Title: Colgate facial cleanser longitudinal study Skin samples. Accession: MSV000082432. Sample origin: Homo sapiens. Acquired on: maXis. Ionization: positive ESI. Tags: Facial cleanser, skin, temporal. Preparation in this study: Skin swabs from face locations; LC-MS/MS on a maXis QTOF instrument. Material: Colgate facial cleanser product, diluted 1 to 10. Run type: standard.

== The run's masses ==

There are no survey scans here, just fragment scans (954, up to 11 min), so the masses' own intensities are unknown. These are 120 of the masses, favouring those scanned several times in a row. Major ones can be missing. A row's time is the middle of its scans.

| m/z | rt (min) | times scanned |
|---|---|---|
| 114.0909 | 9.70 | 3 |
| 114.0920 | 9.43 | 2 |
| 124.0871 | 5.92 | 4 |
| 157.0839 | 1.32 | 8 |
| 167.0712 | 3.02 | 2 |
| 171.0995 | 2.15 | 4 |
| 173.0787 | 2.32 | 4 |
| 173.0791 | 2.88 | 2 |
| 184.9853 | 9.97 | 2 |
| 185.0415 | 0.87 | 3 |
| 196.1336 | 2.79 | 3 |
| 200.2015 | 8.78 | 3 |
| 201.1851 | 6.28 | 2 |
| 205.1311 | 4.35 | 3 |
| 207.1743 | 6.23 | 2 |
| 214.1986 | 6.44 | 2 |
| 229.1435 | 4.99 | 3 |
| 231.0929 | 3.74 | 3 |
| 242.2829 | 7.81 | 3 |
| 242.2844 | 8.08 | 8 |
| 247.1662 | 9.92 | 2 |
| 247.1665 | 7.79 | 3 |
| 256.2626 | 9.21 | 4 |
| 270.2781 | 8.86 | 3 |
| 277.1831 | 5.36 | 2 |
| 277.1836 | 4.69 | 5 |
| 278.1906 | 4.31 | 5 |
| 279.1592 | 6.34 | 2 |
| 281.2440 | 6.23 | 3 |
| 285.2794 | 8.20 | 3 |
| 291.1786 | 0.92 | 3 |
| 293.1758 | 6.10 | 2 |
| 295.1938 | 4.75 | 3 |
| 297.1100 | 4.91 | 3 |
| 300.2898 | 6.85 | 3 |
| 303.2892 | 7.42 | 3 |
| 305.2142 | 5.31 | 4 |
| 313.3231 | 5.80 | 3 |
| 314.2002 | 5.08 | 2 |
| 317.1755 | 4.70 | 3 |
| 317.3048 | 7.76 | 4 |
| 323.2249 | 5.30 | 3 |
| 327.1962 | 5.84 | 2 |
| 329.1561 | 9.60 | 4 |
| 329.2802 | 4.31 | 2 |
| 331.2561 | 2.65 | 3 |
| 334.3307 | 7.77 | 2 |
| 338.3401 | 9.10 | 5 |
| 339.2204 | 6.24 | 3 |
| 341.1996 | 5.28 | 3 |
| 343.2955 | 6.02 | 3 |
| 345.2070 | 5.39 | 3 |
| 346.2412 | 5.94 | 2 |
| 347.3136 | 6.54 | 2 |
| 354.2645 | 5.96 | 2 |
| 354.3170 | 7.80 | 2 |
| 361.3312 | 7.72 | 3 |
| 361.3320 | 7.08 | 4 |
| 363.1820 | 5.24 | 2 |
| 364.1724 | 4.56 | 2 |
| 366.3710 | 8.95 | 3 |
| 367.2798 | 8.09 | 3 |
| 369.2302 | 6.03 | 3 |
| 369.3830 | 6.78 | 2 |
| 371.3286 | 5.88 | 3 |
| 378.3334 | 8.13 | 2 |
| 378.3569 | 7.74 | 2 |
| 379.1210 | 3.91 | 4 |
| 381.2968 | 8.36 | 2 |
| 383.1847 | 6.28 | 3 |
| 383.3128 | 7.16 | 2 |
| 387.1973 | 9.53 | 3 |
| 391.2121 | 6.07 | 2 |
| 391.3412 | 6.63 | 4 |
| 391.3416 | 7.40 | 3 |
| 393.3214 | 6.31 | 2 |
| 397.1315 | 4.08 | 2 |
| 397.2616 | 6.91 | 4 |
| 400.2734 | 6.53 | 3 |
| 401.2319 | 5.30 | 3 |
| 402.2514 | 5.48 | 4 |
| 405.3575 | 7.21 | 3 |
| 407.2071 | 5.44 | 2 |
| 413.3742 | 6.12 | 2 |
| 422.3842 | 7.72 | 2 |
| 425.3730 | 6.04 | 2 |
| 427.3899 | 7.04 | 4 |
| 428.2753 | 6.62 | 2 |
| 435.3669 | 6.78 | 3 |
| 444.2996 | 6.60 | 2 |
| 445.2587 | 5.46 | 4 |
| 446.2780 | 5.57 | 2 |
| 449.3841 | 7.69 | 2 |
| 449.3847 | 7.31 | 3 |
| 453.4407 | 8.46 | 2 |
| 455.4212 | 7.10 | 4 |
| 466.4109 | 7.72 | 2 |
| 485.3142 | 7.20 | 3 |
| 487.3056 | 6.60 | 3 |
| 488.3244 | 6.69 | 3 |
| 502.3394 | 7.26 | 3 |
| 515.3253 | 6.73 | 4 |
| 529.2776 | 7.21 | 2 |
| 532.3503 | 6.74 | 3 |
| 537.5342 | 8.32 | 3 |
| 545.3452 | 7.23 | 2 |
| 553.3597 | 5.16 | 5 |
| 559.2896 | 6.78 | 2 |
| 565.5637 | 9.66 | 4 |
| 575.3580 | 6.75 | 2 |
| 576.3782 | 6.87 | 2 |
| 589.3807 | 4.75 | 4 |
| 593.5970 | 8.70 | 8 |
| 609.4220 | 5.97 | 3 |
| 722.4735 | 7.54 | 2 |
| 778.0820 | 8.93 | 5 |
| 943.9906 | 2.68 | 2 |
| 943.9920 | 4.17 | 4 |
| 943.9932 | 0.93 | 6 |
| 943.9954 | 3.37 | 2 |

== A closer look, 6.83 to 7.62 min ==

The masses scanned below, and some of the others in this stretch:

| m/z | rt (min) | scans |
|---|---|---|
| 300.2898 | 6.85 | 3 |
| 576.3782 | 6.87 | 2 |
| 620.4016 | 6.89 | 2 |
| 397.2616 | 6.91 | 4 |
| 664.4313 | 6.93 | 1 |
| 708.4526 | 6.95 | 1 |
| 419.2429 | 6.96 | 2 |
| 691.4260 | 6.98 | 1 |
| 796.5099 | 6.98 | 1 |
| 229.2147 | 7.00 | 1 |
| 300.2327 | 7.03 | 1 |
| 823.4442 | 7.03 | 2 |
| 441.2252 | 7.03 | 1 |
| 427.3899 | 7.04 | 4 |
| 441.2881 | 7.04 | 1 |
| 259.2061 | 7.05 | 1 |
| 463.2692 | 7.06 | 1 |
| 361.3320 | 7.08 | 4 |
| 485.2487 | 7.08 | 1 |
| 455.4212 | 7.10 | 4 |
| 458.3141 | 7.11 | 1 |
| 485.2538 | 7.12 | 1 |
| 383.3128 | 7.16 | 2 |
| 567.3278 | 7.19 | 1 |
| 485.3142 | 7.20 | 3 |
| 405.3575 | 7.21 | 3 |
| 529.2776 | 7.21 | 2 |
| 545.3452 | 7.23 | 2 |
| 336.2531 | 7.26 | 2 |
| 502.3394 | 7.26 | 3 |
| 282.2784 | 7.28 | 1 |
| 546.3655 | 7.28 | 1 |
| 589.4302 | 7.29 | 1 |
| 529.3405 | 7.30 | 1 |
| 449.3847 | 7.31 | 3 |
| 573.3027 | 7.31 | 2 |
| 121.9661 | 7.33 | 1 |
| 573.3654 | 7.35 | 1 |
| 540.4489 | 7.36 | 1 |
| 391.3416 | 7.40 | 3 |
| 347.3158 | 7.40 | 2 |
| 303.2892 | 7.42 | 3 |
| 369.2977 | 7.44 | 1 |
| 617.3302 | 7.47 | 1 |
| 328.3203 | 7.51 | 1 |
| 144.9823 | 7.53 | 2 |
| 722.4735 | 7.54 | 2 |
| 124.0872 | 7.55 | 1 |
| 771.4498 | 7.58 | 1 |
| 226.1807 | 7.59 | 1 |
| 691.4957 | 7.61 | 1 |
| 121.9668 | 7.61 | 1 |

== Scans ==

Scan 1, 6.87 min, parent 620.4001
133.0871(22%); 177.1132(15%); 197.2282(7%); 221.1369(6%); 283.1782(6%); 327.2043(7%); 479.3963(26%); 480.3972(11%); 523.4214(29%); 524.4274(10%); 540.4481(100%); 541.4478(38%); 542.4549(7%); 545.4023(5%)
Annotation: Ion formula probably C28H62NO11S+. This ion alone may not settle the call.

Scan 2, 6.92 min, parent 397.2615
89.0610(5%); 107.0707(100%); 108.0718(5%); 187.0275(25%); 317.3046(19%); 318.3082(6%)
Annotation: [M+H]+ of C19H40O6S; a weak lead is 2-(2-pentadecoxyethoxy)ethyl hydrogen sulfate, CCCCCCCCCCCCCCCOCCOCCOS(=O)(=O)O or something close to it. Estimated probability 0.62.
Peaks: 317.3046 C19H41O3+ (loss of SO3) | 187.0275 C4H11O6S+ | 107.0707 C4H11O3+

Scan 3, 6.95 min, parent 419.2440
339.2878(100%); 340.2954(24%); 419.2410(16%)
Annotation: Elutes with scan 2, and together they fit one molecule, C19H40O6S, as [M+H]+ there and [M+Na]+ here. So this ion is probably C19H40NaO6S+.
Possible structures for C19H40O6S [M+Na]+ (probability): 20% 2-(2-pentadecoxyethoxy)ethyl hydrogen sulfate, CCCCCCCCCCCCCCCOCCOCCOS(=O)(=O)O | 7% 1,3-bis(2-ethylhexoxy)propan-2-yl hydrogen sulfate, CCCCC(CC)COCC(COCC(CC)CCCC)OS(=O)(=O)O | 6% [(2R)-3-hexadecoxy-2-hydroxypropyl] hydrogen sulfate, CCCCCCCCCCCCCCCCOCC(O)COS(=O)(=O)O | 5% 1,3-bis(6-methylheptoxy)propan-2-yl hydrogen sulfate, CC(C)CCCCCOCC(COCCCCCC(C)C)OS(=O)(=O)O | 62% none of these
Peaks: 419.2410 precursor | 339.2878 C19H40NaO3+ (loss of SO3)

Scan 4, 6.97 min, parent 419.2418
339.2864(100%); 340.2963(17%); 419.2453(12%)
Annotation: Elutes with scan 2, and together they fit one molecule, C19H40O6S, as [M+H]+ there and [M+Na]+ here. So this ion is probably C19H40NaO6S+.
Possible structures for C19H40O6S [M+Na]+ (probability): 20% 2-(2-pentadecoxyethoxy)ethyl hydrogen sulfate, CCCCCCCCCCCCCCCOCCOCCOS(=O)(=O)O | 7% 1,3-bis(2-ethylhexoxy)propan-2-yl hydrogen sulfate, CCCCC(CC)COCC(COCC(CC)CCCC)OS(=O)(=O)O | 6% [(2R)-3-hexadecoxy-2-hydroxypropyl] hydrogen sulfate, CCCCCCCCCCCCCCCCOCC(O)COS(=O)(=O)O | 5% 1,3-bis(6-methylheptoxy)propan-2-yl hydrogen sulfate, CC(C)CCCCCOCC(COCCCCCC(C)C)OS(=O)(=O)O | 62% none of these
Peaks: 419.2453 precursor | 339.2864 C19H40NaO3+ (loss of SO3)

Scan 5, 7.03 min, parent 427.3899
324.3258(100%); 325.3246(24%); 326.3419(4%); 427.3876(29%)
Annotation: Ion formula probably C25H51N2O3+. A better scan would help confirm this. Estimated probability 0.72.
Possible structures for C25H50N2O3 [M+H]+ (probability): 13% carboxymethyl-dimethyl-[3-(octadecanoylamino)propyl]azanium, CCCCCCCCCCCCCCCCCC(=O)NCCC[N+](C)(C)CC(=O)[O-] | 3% CC(C)CCCCCCCCCCCCCCC(=O)NCCC[N+](C)(C)CC(=O)[O-] | 84% none of these
Peaks: 427.3876 precursor | 326.3419 C21H44NO+ | 324.3258 C21H42NO+

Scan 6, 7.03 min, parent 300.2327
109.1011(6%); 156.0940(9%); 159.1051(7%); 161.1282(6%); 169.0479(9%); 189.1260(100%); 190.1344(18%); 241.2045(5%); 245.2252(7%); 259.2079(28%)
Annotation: Ion formula probably C20H30NO+. Estimated probability 0.61.
Peaks: 245.2252 C18H29+ (loss of C2HNO) | 189.1260 C13H17O+ | 109.1011 C8H13+

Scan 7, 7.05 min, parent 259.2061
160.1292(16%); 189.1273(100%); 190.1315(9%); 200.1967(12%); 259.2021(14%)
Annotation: C18H27O+; most likely C18H26O as [M+H]+. No structure assigned. Estimated probability 0.81.
Possible structures for C18H26O [M+H]+ (probability): 35% Versalide, CCc1cc2c(cc1C(C)=O)C(C)(C)CCC2(C)C | 4% traseolide, CC(=O)c1cc2c(cc1C)C(C)(C)C(C)C2C(C)C | 61% none of these
Peaks: 259.2021 precursor | 189.1273 C13H17O+ (loss of C5H10)

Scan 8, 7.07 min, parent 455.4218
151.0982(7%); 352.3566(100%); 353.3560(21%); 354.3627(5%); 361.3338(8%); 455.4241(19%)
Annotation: Composition C27H55N2O3+; not identified further. Estimated probability 0.93.
Possible structures for C27H55N2O3 [M+H]+ (probability): 50% carboxymethyl-[3-(icosanoylamino)propyl]-dimethylazanium, CCCCCCCCCCCCCCCCCCCC(=O)NCCC[N+](C)(C)CC(=O)O | 50% none of these
Peaks: 455.4241 precursor | 352.3566 C23H46NO+

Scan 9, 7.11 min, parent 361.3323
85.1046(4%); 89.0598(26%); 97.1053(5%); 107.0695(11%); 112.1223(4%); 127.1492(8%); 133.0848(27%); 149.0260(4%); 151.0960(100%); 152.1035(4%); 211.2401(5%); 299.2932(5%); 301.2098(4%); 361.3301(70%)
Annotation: Composition C21H45O4+; not identified further. Estimated probability 1.00. Likely class: Organooxygen compounds.
Peaks: 361.3301 precursor | 299.2932 C19H39O2+ (loss of C2H6O2) | 211.2401 C15H31+ | 151.0960 C6H15O4+ | 127.1492 C9H19+ | 107.0695 C4H11O3+

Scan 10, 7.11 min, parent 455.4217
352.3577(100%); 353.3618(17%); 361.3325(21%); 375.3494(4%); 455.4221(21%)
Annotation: Composition C27H55N2O3+; not identified further. Estimated probability 0.93.
Possible structures for C27H55N2O3 [M+H]+ (probability): 50% carboxymethyl-[3-(icosanoylamino)propyl]-dimethylazanium, CCCCCCCCCCCCCCCCCCCC(=O)NCCC[N+](C)(C)CC(=O)O | 50% none of these
Peaks: 455.4221 precursor | 352.3577 C23H46NO+

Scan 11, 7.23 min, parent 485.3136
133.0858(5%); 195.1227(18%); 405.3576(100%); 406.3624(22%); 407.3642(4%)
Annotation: [M+H]+ of C23H48O8S; a weak lead is CCCCCCCCCCCCCCCOCCOCCOCCOCCOS(=O)(=O)O or something close to it. Estimated probability 0.52. Likely class: Organic sulfuric acids and derivatives.
Peaks: 405.3576 C23H49O5+ (loss of SO3) | 195.1227 C8H19O5+ | 133.0858 C6H13O3+

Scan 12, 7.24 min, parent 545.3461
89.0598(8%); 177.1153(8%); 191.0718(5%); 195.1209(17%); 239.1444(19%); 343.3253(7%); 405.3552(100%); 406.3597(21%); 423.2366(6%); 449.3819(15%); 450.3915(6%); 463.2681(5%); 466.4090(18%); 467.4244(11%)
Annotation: Ion formula probably C32H49O7+.

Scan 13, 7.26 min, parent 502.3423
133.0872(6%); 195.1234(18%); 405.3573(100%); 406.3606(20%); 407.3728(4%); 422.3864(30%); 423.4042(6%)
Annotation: Appears at about the same time as scan 11, and the two masses fit one molecule, C23H48O8S, as [M+H]+ there and [M+NH4]+ here. [M+NH4]+ of C23H48O8S; a weak lead is CCCCCCCCCCCCCCCOCCOCCOCCOCCOS(=O)(=O)O or something close to it. Estimated probability 0.62. Likely class: Organic sulfuric acids and derivatives.
Peaks: 405.3573 C23H49O5+ (loss of H3NO3S) | 195.1234 C8H19O5+

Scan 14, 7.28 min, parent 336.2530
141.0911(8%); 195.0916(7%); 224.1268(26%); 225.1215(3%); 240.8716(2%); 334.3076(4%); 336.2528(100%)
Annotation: C20H34NO3+; most likely C20H33NO3 as [M+H]+. No structure assigned. Estimated probability 0.84.
Peaks: 336.2528 precursor | 224.1268 C12H18NO3+ | 141.0911 C8H13O2+

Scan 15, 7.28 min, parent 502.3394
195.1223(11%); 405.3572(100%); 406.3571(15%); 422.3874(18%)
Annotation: Appears at about the same time as scan 11, and together they fit one molecule, C23H48O8S, as [M+H]+ there and [M+NH4]+ here. [M+NH4]+ of C23H48O8S; a weak lead is CCCCCCCCCCCCCCCOCCOCCOCCOCCOS(=O)(=O)O or something close to it. Estimated probability 0.63.
Peaks: 405.3572 C23H49O5+ (loss of H3NO3S) | 195.1223 C8H19O5+

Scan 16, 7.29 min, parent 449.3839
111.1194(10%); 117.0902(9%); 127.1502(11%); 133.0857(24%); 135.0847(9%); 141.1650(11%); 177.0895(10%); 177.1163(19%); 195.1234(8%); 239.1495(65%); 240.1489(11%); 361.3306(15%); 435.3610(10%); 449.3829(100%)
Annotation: Ion formula probably C25H53O6+. Estimated probability 0.57.
Possible structures for C25H52O6 [M+H]+ (probability): 18% CCCCCCCCCCCCCCCOCCOCCOCCOCCOCCO | 82% none of these
Peaks: 449.3829 precursor | 361.3306 C21H45O4+ (loss of C4H8O2) | 239.1495 C10H23O6+ | 195.1234 C8H19O5+ | 117.0902 C6H13O2+

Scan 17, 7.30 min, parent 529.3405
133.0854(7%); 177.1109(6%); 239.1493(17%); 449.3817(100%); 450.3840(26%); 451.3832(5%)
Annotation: C25H53O9S+; most likely C25H52O9S as [M+H]+. No structure assigned. Estimated probability 0.92. Likely class: Organic sulfuric acids and derivatives.
Possible structures for C25H52O9S [M+H]+ (probability): 46% CCCCCCCCCCCCCCCOCCOCCOCCOCCOCCOS(=O)(=O)O | 54% none of these
Peaks: 449.3817 C25H53O6+ (loss of SO3) | 239.1493 C10H23O6+ | 177.1109 C8H17O4+ | 133.0854 C6H13O3+

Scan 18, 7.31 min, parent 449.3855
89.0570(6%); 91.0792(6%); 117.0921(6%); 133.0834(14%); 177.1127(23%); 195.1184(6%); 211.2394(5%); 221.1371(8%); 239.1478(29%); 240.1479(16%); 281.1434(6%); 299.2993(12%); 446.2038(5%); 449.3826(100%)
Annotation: Ion formula probably C25H53O6+. A better scan would help confirm this.

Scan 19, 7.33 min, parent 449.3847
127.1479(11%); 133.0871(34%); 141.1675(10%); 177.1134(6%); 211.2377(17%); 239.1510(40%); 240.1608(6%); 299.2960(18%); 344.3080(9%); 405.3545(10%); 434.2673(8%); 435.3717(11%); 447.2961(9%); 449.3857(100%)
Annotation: Ion formula probably C25H53O6+. A better scan would help confirm this.

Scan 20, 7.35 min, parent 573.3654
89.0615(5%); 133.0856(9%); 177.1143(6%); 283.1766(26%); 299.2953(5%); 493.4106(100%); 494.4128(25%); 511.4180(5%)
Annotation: Mass differences fit SO3 to 493.4106. Ranked ion formulas (unconfirmed): C27H59O8P2+ 0.12. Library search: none.

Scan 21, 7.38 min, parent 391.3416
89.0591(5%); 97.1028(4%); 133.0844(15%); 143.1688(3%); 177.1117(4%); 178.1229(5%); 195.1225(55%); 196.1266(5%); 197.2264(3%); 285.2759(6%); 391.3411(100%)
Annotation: C22H47O5+; most likely C22H46O5 as [M+H]+. No structure assigned. Estimated probability 0.96. Likely class: Organooxygen compounds.
Possible structures for C22H46O5 [M+H]+ (probability): 58% 2-[2-[2-(2-tetradecoxyethoxy)ethoxy]ethoxy]ethanol, CCCCCCCCCCCCCCOCCOCCOCCOCCO | 42% none of these
Peaks: 391.3411 precursor | 197.2264 C14H29+ | 195.1225 C8H19O5+

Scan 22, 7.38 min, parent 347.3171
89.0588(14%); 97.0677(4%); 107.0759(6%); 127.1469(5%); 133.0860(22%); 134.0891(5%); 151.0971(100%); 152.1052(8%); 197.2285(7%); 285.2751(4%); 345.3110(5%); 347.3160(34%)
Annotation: C20H43O4+; most likely C20H42O4 as [M+H]+. No structure assigned. A better scan would help confirm this. Estimated probability 0.80.
Possible structures for C20H42O4 [M+H]+ (probability): 31% 2-[2-(2-tetradecoxyethoxy)ethoxy]ethanol, CCCCCCCCCCCCCCOCCOCCOCCO | 5% 2-[2-(2-tetradecan-5-yloxyethoxy)ethoxy]ethanol, CCCCCCCCCC(CCCC)OCCOCCOCCO | 4% 2-[2-(2-tetradecan-7-yloxyethoxy)ethoxy]ethanol, CCCCCCCC(CCCCCC)OCCOCCOCCO | 4% 1-[2-[2-(2-hexoxyethoxy)ethoxy]ethoxy]octane, CCCCCCCCOCCOCCOCCOCCCCCC | 3% 1-[2-[2-(2-heptoxyethoxy)ethoxy]ethoxy]heptane, CCCCCCCOCCOCCOCCOCCCCCCC | 53% none of these
Peaks: 151.0971 C6H15O4+ | 127.1469 C9H19+

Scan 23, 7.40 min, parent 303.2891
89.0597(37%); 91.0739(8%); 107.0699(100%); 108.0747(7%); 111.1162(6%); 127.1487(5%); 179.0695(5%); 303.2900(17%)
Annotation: [M+H]+ of C18H38O3; a weak lead is 2-(2-tetradecoxyethoxy)ethanol, CCCCCCCCCCCCCCOCCOCCO or something close to it. Estimated probability 0.51.
Peaks: 303.2900 precursor | 127.1487 C9H19+ | 111.1162 C8H15+ | 107.0699 C4H11O3+ | 91.0739 C4H11O2+

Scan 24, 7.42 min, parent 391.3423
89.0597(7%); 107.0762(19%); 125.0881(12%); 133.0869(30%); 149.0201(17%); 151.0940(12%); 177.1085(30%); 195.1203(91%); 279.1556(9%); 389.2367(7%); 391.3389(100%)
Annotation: Composition C22H47O5+; not identified further. A better scan would help confirm this. Much of the strong signal is not assigned to this ion.

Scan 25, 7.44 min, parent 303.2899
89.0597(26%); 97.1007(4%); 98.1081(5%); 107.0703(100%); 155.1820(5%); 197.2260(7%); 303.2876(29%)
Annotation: C18H39O3+; most likely C18H38O3 as [M+H]+. No structure assigned. Estimated probability 0.95.
Possible structures for C18H38O3 [M+H]+ (probability): 52% 2-(2-tetradecoxyethoxy)ethanol, CCCCCCCCCCCCCCOCCOCCO | 48% none of these
Peaks: 303.2876 precursor | 197.2260 C14H29+ | 107.0703 C4H11O3+ | 97.1007 C7H13+

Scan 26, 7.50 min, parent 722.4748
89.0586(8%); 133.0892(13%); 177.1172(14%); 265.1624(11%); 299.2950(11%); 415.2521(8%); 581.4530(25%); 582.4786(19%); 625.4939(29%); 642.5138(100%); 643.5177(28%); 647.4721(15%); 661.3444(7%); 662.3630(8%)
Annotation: Mass differences fit C2H8NO4P to 581.4530. Low-mass fragments fit 89.0586 C4H9O2+. Formula: undetermined. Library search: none.

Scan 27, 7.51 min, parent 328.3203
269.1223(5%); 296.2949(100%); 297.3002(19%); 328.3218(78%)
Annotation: C20H42NO2+; most likely C20H41NO2 as [M+H]+. No structure assigned. Estimated probability 0.97. Likely class: Fatty Acyls.
Possible structures for C20H41NO2 [M+H]+ (probability): 49% N-(3-methoxypropyl)hexadecanamide, CCCCCCCCCCCCCCCC(=O)NCCCOC | 51% none of these
Peaks: 328.3218 precursor | 296.2949 C19H38NO+ (loss of CH4O)

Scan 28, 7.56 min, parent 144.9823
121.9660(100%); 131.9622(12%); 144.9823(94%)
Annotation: Likely inorganic or metal-containing ion. Estimated probability 0.80.

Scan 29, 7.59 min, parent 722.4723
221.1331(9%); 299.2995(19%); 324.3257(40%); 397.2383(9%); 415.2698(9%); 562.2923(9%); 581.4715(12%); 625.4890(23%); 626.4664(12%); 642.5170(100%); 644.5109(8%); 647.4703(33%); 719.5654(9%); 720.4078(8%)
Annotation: Mass differences fit SO3 to 642.5170. Formula: undetermined. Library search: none.

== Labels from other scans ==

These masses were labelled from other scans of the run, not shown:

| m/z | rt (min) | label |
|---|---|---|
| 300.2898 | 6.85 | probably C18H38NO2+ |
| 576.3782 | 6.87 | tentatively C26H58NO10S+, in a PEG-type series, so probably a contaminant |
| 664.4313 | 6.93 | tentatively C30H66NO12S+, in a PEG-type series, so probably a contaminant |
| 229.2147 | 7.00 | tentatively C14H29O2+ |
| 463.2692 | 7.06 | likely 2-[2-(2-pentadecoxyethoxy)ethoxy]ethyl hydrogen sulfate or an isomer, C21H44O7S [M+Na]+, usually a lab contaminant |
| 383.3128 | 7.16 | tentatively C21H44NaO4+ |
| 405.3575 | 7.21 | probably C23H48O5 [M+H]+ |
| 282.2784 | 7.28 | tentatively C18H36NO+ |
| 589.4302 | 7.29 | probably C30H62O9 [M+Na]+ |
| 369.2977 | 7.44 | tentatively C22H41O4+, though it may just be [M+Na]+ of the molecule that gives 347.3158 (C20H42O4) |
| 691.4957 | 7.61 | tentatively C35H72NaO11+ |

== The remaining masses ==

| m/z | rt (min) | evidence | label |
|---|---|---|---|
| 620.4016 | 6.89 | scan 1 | tentatively C28H62NO11S+, in a PEG-type series, so probably a contaminant |
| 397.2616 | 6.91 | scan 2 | tentatively 2-(2-pentadecoxyethoxy)ethyl hydrogen sulfate or an isomer, C19H40O6S [M+H]+, usually a lab contaminant |
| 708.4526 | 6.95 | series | likely an ethoxylated polymer, one of a series with steps of C2H4O |
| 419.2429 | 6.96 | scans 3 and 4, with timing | probably [M+Na]+ of the molecule that gives 397.2616 (C19H40O6S), usually a lab contaminant |
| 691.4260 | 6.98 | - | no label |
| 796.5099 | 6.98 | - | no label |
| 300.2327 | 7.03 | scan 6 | tentatively C20H30NO+ |
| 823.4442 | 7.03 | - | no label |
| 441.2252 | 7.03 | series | likely an ethoxylated polymer, one of a series with steps of C2H4O |
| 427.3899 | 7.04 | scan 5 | tentatively C25H51N2O3+ |
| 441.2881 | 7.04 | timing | probably [M+H]+ of the molecule that gives 463.2692 (C21H44O7S), usually a lab contaminant |
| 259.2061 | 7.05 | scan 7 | probably C18H26O [M+H]+ |
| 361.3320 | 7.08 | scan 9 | C21H45O4+ |
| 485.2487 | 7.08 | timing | probably [M+2Na-H]+ of the molecule that gives 463.2692 (C21H44O7S), usually a lab contaminant |
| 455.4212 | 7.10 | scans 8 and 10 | C27H55N2O3+ |
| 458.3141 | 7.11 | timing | probably [M+NH4]+ of the molecule that gives 463.2692 (C21H44O7S), usually a lab contaminant |
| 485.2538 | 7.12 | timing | probably [M+2Na-H]+ of the molecule that gives 463.2692 (C21H44O7S), usually a lab contaminant |
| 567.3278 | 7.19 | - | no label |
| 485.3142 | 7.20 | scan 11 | tentatively CCCCCCCCCCCCCCCOCCOCCOCCOCCOS(=O)(=O)O or an isomer, C23H48O8S [M+H]+, usually a lab contaminant |
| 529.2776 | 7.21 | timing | probably [M+2Na-H]+ of the molecule that gives 485.3142 (tentatively CCCCCCCCCCCCCCCOCCOCCOCCOCCOS(=O)(=O)O or an isomer), usually a lab contaminant |
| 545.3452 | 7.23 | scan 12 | tentatively C32H49O7+ |
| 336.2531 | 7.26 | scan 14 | probably C20H33NO3 [M+H]+ |
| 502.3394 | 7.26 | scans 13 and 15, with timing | probably [M+NH4]+ of the molecule that gives 485.3142 (tentatively CCCCCCCCCCCCCCCOCCOCCOCCOCCOS(=O)(=O)O or an isomer), usually a lab contaminant |
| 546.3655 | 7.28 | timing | probably [M+NH4]+ of the molecule that gives 529.3405 (C25H52O9S), in a PEG-type series, so probably a contaminant |
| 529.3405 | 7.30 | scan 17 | probably C25H52O9S [M+H]+, in a PEG-type series, so probably a contaminant |
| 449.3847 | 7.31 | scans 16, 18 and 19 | tentatively C25H53O6+ |
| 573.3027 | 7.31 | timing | probably [M+2Na-H]+ of the molecule that gives 529.3405 (C25H52O9S), in a PEG-type series, so probably a contaminant |
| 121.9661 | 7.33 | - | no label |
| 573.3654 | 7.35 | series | likely an ethoxylated polymer, one of a series with steps of C2H4O |
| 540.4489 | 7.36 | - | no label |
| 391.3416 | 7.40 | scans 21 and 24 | probably C22H46O5 [M+H]+ |
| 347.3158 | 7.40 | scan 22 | probably C20H42O4 [M+H]+ |
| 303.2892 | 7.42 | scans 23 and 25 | tentatively 2-(2-tetradecoxyethoxy)ethanol or an isomer, C18H38O3 [M+H]+, usually a lab contaminant |
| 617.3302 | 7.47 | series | likely an ethoxylated polymer, one of a series with steps of C2H4O |
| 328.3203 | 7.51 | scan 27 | probably C20H41NO2 [M+H]+ |
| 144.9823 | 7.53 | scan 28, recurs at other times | probably an inorganic or metal-containing ion (perhaps background, or a peak's tail) |
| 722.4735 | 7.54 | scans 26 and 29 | no label |
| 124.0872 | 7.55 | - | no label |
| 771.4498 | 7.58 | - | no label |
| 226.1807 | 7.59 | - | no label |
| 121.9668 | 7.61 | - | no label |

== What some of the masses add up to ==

- At 6.91 min, 2 masses probably come from one molecule, tentatively 2-(2-pentadecoxyethoxy)ethyl hydrogen sulfate or an isomer (C19H40O6S), usually a lab contaminant: 397.2616 [M+H]+ and 419.2429 [M+Na]+.
- At 7.06 min, 5 masses probably come from one molecule, likely 2-[2-(2-pentadecoxyethoxy)ethoxy]ethyl hydrogen sulfate or an isomer (C21H44O7S), usually a lab contaminant: 463.2692 [M+Na]+, 441.2881 [M+H]+, 458.3141 [M+NH4]+, 485.2487 [M+2Na-H]+ and 485.2538 [M+2Na-H]+.
- At 7.20 min, 3 masses probably come from one molecule, tentatively CCCCCCCCCCCCCCCOCCOCCOCCOCCOS(=O)(=O)O or an isomer (C23H48O8S), usually a lab contaminant: 485.3142 [M+H]+, 502.3394 [M+NH4]+ and 529.2776 [M+2Na-H]+.
- At 7.30 min, 3 masses probably come from one molecule, C25H52O9S, in a PEG-type series, so probably a contaminant: 529.3405 [M+H]+, 546.3655 [M+NH4]+ and 573.3027 [M+2Na-H]+.